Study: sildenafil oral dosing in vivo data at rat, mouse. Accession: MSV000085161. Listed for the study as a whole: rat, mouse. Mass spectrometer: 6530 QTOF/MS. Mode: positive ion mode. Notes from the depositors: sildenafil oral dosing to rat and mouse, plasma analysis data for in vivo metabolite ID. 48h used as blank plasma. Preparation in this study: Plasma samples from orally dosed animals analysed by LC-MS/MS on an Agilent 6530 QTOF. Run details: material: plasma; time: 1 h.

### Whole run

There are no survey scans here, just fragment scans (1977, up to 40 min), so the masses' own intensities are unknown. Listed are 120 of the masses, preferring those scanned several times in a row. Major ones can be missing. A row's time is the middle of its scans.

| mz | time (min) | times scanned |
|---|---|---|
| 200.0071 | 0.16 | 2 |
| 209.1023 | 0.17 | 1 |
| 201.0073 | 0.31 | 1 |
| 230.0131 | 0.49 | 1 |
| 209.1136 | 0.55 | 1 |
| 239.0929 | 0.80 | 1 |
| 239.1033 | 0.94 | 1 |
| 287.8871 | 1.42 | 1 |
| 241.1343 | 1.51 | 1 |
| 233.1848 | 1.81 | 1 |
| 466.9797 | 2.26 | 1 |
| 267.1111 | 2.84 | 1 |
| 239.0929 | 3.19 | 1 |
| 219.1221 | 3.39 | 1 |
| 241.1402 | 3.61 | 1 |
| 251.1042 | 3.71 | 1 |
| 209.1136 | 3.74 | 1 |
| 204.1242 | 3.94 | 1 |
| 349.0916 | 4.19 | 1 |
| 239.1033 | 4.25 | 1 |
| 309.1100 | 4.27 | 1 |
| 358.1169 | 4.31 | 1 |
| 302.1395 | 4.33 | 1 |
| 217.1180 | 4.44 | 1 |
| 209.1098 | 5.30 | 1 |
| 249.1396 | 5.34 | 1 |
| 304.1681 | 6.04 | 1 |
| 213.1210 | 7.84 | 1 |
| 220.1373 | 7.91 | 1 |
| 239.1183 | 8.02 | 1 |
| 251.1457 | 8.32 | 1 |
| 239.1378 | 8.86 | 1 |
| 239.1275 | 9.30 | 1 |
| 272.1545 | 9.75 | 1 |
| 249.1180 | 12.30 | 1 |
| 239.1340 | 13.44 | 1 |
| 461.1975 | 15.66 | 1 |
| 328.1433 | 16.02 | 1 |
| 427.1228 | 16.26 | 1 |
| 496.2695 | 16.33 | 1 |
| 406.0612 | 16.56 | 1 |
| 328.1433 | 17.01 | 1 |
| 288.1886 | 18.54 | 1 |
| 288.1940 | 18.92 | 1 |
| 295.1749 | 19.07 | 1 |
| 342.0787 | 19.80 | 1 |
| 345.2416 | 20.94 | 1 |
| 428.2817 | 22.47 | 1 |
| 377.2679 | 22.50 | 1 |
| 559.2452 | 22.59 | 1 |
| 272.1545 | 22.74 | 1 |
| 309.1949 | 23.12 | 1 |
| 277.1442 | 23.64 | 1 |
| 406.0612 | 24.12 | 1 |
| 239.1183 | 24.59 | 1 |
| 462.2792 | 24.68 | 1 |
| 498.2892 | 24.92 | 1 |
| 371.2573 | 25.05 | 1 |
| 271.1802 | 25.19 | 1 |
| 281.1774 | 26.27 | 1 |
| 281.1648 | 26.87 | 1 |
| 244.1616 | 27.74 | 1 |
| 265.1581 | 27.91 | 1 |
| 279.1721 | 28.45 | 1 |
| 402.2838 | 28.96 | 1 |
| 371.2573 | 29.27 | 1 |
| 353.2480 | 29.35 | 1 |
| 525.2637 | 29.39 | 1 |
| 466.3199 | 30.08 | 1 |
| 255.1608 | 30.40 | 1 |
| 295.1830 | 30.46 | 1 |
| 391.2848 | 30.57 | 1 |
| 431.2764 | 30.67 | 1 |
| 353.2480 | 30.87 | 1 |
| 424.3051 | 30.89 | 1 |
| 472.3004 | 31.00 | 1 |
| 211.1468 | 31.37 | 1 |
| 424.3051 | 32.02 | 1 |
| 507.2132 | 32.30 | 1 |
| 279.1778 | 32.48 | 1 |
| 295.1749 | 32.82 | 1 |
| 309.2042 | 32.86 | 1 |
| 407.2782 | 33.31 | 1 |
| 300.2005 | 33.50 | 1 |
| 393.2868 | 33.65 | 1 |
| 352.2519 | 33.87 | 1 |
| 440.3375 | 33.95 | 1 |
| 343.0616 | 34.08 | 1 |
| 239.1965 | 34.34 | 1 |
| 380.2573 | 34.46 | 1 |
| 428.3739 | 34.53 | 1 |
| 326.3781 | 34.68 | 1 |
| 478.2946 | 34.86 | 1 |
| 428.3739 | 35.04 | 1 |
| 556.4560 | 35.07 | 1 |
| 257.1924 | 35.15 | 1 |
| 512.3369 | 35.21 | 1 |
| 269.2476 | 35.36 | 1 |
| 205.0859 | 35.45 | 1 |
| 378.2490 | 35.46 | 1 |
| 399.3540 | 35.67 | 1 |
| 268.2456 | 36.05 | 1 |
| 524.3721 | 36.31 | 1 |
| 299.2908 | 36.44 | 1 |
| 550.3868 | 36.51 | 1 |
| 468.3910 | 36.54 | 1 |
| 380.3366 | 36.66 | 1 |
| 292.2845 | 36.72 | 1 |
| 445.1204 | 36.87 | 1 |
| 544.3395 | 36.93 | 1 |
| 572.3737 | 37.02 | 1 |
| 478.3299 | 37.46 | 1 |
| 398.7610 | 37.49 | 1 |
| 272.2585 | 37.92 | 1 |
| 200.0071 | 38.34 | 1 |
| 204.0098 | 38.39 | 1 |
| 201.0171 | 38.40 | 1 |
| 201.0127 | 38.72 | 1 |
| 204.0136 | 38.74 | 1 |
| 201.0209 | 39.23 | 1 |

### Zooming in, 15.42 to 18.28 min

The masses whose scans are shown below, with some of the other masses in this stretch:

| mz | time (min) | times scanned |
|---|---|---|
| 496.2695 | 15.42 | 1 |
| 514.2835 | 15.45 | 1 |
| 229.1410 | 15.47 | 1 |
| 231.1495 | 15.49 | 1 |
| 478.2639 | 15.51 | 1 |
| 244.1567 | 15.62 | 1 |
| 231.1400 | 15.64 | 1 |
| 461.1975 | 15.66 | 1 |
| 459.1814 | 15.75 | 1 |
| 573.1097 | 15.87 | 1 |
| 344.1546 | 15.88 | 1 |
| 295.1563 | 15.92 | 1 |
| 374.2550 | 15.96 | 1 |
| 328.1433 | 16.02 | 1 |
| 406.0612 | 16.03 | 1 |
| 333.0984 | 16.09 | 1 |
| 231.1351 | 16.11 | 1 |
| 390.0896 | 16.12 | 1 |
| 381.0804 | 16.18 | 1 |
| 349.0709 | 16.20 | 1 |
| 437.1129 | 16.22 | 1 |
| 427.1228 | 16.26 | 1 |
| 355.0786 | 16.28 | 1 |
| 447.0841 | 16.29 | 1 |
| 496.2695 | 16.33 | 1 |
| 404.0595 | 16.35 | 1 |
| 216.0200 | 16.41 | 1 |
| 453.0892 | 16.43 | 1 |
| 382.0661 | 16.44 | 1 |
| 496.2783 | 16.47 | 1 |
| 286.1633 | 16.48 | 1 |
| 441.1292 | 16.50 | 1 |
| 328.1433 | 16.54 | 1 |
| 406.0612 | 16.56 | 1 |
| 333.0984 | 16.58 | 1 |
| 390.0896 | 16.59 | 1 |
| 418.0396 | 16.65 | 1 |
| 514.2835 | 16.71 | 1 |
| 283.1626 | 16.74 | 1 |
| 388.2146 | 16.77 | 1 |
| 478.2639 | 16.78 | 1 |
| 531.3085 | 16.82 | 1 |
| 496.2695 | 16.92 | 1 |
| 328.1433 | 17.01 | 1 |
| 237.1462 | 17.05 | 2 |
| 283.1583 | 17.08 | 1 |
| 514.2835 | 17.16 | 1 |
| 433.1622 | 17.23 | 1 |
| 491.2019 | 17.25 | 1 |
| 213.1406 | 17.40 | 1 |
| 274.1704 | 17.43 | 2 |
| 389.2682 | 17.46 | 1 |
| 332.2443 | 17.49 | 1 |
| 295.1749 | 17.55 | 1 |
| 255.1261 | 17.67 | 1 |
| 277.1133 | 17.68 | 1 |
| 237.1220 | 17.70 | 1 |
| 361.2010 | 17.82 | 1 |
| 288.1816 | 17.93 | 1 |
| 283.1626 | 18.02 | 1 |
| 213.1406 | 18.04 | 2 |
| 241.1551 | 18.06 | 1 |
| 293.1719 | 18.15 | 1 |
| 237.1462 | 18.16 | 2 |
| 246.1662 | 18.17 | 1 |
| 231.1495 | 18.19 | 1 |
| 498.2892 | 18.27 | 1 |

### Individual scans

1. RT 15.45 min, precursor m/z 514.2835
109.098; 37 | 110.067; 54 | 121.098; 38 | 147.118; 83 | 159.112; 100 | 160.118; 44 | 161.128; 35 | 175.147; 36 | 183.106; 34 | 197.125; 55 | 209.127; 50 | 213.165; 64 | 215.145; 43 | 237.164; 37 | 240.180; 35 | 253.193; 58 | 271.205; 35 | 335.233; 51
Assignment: Fragments with one fitting formula: 147.118 C11H15+.

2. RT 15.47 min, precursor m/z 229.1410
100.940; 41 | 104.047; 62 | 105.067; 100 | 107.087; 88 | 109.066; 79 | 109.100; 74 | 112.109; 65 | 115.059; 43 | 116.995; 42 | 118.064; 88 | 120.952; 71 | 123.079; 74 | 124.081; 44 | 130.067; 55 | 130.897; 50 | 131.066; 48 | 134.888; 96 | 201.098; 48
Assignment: Not annotated.

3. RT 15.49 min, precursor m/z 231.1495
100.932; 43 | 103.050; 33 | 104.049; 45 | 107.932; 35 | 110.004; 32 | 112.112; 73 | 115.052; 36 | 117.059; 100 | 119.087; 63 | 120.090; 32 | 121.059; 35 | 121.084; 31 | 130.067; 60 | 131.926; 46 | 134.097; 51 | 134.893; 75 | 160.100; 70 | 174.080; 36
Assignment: Fragments with one fitting formula: 134.097 C9H12N+, 112.112 C7H14N+.

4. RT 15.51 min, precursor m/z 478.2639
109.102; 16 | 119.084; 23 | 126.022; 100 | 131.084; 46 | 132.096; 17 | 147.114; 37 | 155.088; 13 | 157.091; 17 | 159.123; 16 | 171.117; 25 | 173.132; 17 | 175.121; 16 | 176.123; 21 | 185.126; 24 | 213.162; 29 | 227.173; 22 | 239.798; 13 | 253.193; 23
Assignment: Best ion formula, uncertain: C26H40NO5S+.

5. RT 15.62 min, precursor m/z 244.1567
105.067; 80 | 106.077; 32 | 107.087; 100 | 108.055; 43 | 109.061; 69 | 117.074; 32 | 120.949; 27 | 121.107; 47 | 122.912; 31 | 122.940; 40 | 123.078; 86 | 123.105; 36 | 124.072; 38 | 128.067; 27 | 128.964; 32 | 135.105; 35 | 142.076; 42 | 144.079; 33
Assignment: Fragments with one fitting formula: 108.055 C5H6N3+.

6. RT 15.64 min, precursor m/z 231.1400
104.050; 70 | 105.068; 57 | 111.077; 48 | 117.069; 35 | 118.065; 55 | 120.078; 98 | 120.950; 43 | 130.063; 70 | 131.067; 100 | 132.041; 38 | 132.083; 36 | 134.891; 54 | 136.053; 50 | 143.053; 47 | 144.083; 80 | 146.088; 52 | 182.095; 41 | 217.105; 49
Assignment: No annotation.

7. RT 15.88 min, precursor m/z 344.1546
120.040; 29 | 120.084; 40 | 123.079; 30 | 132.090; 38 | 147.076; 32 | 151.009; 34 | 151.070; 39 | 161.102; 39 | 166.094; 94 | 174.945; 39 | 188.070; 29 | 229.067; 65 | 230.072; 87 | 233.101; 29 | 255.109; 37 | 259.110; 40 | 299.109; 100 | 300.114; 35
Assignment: Fragments with one fitting formula: 147.076 C5H11N2O3+.

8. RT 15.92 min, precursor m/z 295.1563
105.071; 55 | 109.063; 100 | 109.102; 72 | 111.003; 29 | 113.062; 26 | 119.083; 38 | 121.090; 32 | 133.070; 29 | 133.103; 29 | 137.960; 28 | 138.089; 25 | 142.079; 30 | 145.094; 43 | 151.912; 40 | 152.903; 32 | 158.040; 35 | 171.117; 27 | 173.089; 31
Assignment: Precursor loses C6H10O5 to 133.103. Fragments with one fitting formula: 171.117 C13H15+, 109.102 C8H13+.

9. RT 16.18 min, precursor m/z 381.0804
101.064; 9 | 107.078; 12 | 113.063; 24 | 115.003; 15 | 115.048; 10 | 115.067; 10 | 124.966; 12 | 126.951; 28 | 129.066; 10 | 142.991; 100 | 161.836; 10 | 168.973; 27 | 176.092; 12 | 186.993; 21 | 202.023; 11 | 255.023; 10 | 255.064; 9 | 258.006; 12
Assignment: Fragments with one fitting formula: 129.066 C5H9N2O2+, 115.003 C4H3O4+.

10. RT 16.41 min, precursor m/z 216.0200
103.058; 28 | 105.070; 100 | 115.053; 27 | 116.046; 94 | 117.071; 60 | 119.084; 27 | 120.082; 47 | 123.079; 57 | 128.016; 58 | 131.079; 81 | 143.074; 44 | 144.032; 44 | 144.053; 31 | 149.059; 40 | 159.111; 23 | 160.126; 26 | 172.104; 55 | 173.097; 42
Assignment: No confident match or formula.

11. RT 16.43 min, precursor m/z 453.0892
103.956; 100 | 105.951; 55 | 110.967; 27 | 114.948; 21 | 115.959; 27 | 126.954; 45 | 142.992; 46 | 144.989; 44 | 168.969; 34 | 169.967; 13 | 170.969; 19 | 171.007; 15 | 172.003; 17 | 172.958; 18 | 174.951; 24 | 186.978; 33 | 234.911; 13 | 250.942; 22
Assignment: Likely inorganic or metal-containing ion.

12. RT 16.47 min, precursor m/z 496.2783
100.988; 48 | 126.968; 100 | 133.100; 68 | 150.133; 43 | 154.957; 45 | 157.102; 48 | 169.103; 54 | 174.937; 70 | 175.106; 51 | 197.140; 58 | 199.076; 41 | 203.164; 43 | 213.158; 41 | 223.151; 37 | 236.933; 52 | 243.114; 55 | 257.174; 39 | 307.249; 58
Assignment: Fragments with one fitting formula: 157.102 C12H13+.

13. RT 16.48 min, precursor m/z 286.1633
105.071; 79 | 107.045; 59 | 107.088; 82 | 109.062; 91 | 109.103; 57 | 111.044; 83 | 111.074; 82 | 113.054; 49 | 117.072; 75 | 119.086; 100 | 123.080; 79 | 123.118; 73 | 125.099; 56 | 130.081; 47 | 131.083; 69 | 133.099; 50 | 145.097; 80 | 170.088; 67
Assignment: Fragments with one fitting formula: 119.086 C9H11+, 111.044 C6H7O2+, 105.071 C8H9+.

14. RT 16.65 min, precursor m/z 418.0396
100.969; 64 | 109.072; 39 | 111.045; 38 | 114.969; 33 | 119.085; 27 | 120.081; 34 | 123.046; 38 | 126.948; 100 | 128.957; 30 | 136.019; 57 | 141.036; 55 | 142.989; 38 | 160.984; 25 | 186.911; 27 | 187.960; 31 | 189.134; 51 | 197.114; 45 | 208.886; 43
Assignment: Fragments with one fitting formula: 120.081 C8H10N+. Commonly read as 120.081 (phenylalanine immonium), though other structures fit.

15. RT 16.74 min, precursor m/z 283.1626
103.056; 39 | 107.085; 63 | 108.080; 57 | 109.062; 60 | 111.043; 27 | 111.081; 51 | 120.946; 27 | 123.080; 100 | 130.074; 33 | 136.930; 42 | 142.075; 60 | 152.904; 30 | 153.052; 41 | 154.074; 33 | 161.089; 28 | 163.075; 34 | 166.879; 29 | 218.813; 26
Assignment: Fragments with one fitting formula: 111.081 C7H11O+.

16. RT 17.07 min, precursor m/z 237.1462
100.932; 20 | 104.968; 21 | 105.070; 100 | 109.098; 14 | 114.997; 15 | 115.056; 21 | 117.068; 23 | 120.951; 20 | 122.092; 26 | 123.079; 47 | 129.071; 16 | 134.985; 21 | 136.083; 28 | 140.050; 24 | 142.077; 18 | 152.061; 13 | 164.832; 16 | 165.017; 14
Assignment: Best ion formula, uncertain: C12H22NaO3+.

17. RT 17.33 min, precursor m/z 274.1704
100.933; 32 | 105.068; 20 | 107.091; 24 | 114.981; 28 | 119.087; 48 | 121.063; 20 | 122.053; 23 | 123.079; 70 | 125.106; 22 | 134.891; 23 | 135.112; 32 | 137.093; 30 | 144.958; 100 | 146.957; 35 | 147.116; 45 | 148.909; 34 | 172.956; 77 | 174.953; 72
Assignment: Not annotated.

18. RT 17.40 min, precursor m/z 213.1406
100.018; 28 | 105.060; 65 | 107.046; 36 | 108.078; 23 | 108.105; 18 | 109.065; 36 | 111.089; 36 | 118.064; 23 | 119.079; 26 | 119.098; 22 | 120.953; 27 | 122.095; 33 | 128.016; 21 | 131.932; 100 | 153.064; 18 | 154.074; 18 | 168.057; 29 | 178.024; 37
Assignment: Unknown.

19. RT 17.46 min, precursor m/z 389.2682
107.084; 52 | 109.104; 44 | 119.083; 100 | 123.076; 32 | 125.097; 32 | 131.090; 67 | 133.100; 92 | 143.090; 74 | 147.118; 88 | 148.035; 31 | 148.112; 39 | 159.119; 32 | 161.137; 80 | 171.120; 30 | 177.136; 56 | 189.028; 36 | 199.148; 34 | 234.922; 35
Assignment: Best ion formula, uncertain: C24H37O4+. Some main peaks are unassigned, so the spectrum may be mixed.

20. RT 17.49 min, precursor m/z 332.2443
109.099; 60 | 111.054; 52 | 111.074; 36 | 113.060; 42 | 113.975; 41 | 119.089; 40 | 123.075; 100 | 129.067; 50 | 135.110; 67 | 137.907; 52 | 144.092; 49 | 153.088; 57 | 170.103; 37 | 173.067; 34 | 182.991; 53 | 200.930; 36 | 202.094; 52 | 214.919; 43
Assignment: Fragments with one fitting formula: 170.103 C6H12N5O+.

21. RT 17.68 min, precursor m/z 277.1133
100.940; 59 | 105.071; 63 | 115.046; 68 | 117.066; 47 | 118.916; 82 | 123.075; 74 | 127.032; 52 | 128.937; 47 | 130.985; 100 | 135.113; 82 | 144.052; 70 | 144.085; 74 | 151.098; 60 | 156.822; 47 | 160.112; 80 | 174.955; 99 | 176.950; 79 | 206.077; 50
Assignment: Fragments with one fitting formula: 160.112 C11H14N+, 135.113 C5H15N2O2+.

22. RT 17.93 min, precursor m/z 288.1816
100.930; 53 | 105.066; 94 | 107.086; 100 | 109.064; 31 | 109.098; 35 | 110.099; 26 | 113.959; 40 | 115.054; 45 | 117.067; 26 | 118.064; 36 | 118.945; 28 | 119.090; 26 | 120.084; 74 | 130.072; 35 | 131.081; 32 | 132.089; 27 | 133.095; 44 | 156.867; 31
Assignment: Best ion formula, uncertain: C14H26NO5+. This scan alone may not settle the call. Some main peaks are unassigned, so the spectrum may be mixed.

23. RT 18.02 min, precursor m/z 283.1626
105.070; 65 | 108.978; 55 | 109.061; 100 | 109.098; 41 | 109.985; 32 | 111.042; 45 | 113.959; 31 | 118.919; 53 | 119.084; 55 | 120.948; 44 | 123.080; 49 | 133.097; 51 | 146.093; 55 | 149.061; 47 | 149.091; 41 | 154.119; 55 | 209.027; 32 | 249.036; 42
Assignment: Best ion formula, uncertain: C12H24N2NaO4+.

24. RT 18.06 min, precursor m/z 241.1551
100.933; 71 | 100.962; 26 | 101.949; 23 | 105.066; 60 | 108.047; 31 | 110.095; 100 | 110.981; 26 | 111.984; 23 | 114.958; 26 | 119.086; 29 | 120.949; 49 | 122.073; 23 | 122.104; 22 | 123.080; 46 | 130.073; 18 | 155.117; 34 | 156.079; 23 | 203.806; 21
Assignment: Best ion formula, uncertain: C12H21N2O3+. Some main peaks are unassigned, so the spectrum may be mixed.

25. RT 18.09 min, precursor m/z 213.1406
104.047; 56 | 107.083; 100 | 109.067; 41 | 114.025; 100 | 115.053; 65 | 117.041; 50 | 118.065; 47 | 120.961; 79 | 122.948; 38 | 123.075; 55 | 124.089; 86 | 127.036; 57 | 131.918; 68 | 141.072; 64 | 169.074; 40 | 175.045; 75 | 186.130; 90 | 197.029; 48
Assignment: Precursor loses HCN to 186.130.

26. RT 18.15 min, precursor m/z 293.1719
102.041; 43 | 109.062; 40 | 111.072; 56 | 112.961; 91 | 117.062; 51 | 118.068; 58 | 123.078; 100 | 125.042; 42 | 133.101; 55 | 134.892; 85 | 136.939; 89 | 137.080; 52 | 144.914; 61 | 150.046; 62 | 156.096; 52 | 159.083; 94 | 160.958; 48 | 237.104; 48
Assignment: Not annotated.

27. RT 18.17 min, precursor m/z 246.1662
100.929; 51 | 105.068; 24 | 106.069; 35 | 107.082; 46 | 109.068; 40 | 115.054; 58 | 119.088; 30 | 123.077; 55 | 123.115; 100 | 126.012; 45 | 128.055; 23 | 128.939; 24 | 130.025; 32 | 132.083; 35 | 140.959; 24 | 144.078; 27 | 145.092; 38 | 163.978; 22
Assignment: No annotation.

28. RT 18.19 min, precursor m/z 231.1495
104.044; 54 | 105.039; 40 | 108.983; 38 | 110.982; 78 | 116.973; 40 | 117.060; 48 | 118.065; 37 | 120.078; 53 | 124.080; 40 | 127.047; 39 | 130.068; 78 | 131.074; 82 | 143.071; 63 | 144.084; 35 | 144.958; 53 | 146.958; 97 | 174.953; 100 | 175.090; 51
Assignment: Fragments with one fitting formula: 118.065 C8H8N+.

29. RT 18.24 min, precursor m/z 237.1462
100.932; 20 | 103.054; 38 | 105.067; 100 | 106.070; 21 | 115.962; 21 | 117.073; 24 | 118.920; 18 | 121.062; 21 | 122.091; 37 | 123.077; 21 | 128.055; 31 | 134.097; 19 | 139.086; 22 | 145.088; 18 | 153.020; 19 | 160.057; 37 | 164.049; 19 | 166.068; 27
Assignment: Best ion formula, uncertain: C12H22NaO3+. Some main peaks are unassigned, so the spectrum may be mixed.

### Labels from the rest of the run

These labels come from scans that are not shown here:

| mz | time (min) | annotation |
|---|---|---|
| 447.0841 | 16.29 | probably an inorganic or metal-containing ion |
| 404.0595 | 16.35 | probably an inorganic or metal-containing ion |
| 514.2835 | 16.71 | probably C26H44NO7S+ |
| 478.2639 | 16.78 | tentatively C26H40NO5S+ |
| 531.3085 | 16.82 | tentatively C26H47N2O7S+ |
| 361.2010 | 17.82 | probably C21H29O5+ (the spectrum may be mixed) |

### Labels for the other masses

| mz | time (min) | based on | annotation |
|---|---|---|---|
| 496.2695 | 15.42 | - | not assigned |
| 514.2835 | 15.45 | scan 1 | not assigned |
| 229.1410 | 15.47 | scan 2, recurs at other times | not assigned (perhaps background, or a peak's tail) |
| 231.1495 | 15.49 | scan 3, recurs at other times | not assigned (perhaps background, or a peak's tail) |
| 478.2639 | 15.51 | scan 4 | tentatively C26H40NO5S+ |
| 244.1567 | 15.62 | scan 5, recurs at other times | not assigned (perhaps background, or a peak's tail) |
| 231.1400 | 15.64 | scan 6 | not assigned |
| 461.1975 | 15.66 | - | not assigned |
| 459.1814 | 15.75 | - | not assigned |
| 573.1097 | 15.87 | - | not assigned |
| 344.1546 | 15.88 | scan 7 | not assigned |
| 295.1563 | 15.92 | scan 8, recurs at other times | not assigned (perhaps background, or a peak's tail) |
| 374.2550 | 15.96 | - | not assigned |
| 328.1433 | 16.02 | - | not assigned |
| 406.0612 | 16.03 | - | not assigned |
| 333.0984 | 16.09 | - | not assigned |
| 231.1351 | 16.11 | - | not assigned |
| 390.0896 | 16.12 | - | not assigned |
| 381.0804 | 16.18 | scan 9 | not assigned |
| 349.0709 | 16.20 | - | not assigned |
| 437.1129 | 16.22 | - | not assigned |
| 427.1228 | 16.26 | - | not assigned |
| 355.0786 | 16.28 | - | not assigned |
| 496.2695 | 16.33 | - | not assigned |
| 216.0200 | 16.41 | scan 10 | not assigned |
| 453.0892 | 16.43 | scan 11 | probably an inorganic or metal-containing ion |
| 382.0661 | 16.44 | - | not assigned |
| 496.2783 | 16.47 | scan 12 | not assigned |
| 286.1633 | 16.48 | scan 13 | not assigned |
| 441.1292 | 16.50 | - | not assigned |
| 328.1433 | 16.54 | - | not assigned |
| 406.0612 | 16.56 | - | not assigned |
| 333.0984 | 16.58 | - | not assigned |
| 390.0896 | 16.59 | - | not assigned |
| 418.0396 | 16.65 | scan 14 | not assigned |
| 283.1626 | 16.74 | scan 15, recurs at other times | not assigned (perhaps background, or a peak's tail) |
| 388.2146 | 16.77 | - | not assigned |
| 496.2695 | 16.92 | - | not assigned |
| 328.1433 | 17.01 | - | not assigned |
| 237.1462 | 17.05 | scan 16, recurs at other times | tentatively C12H22NaO3+ (perhaps background, or a peak's tail) |
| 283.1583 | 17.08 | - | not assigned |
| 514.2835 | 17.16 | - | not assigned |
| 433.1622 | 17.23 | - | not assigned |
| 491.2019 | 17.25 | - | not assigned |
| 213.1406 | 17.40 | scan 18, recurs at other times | not assigned (perhaps background, or a peak's tail) |
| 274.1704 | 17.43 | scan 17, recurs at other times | not assigned (perhaps background, or a peak's tail) |
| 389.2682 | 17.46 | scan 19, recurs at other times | tentatively C24H37O4+ (the spectrum may be mixed) (perhaps background, or a peak's tail) |
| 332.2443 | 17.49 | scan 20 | not assigned |
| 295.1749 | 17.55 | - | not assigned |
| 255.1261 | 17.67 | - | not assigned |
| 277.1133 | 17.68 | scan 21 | not assigned |
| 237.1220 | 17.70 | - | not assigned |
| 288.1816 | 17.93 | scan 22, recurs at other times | tentatively C14H26NO5+ (the spectrum may be mixed) (perhaps background, or a peak's tail) |
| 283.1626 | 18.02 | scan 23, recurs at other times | tentatively C12H24N2NaO4+ (perhaps background, or a peak's tail) |
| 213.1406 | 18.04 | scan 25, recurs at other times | not assigned (perhaps background, or a peak's tail) |
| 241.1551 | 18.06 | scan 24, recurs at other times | tentatively C12H21N2O3+ (the spectrum may be mixed) (perhaps background, or a peak's tail) |
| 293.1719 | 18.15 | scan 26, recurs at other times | not assigned (perhaps background, or a peak's tail) |
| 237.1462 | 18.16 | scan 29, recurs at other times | tentatively C12H22NaO3+ (the spectrum may be mixed) (perhaps background, or a peak's tail) |
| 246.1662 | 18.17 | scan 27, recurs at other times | not assigned (perhaps background, or a peak's tail) |
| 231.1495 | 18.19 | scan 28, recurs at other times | not assigned (perhaps background, or a peak's tail) |
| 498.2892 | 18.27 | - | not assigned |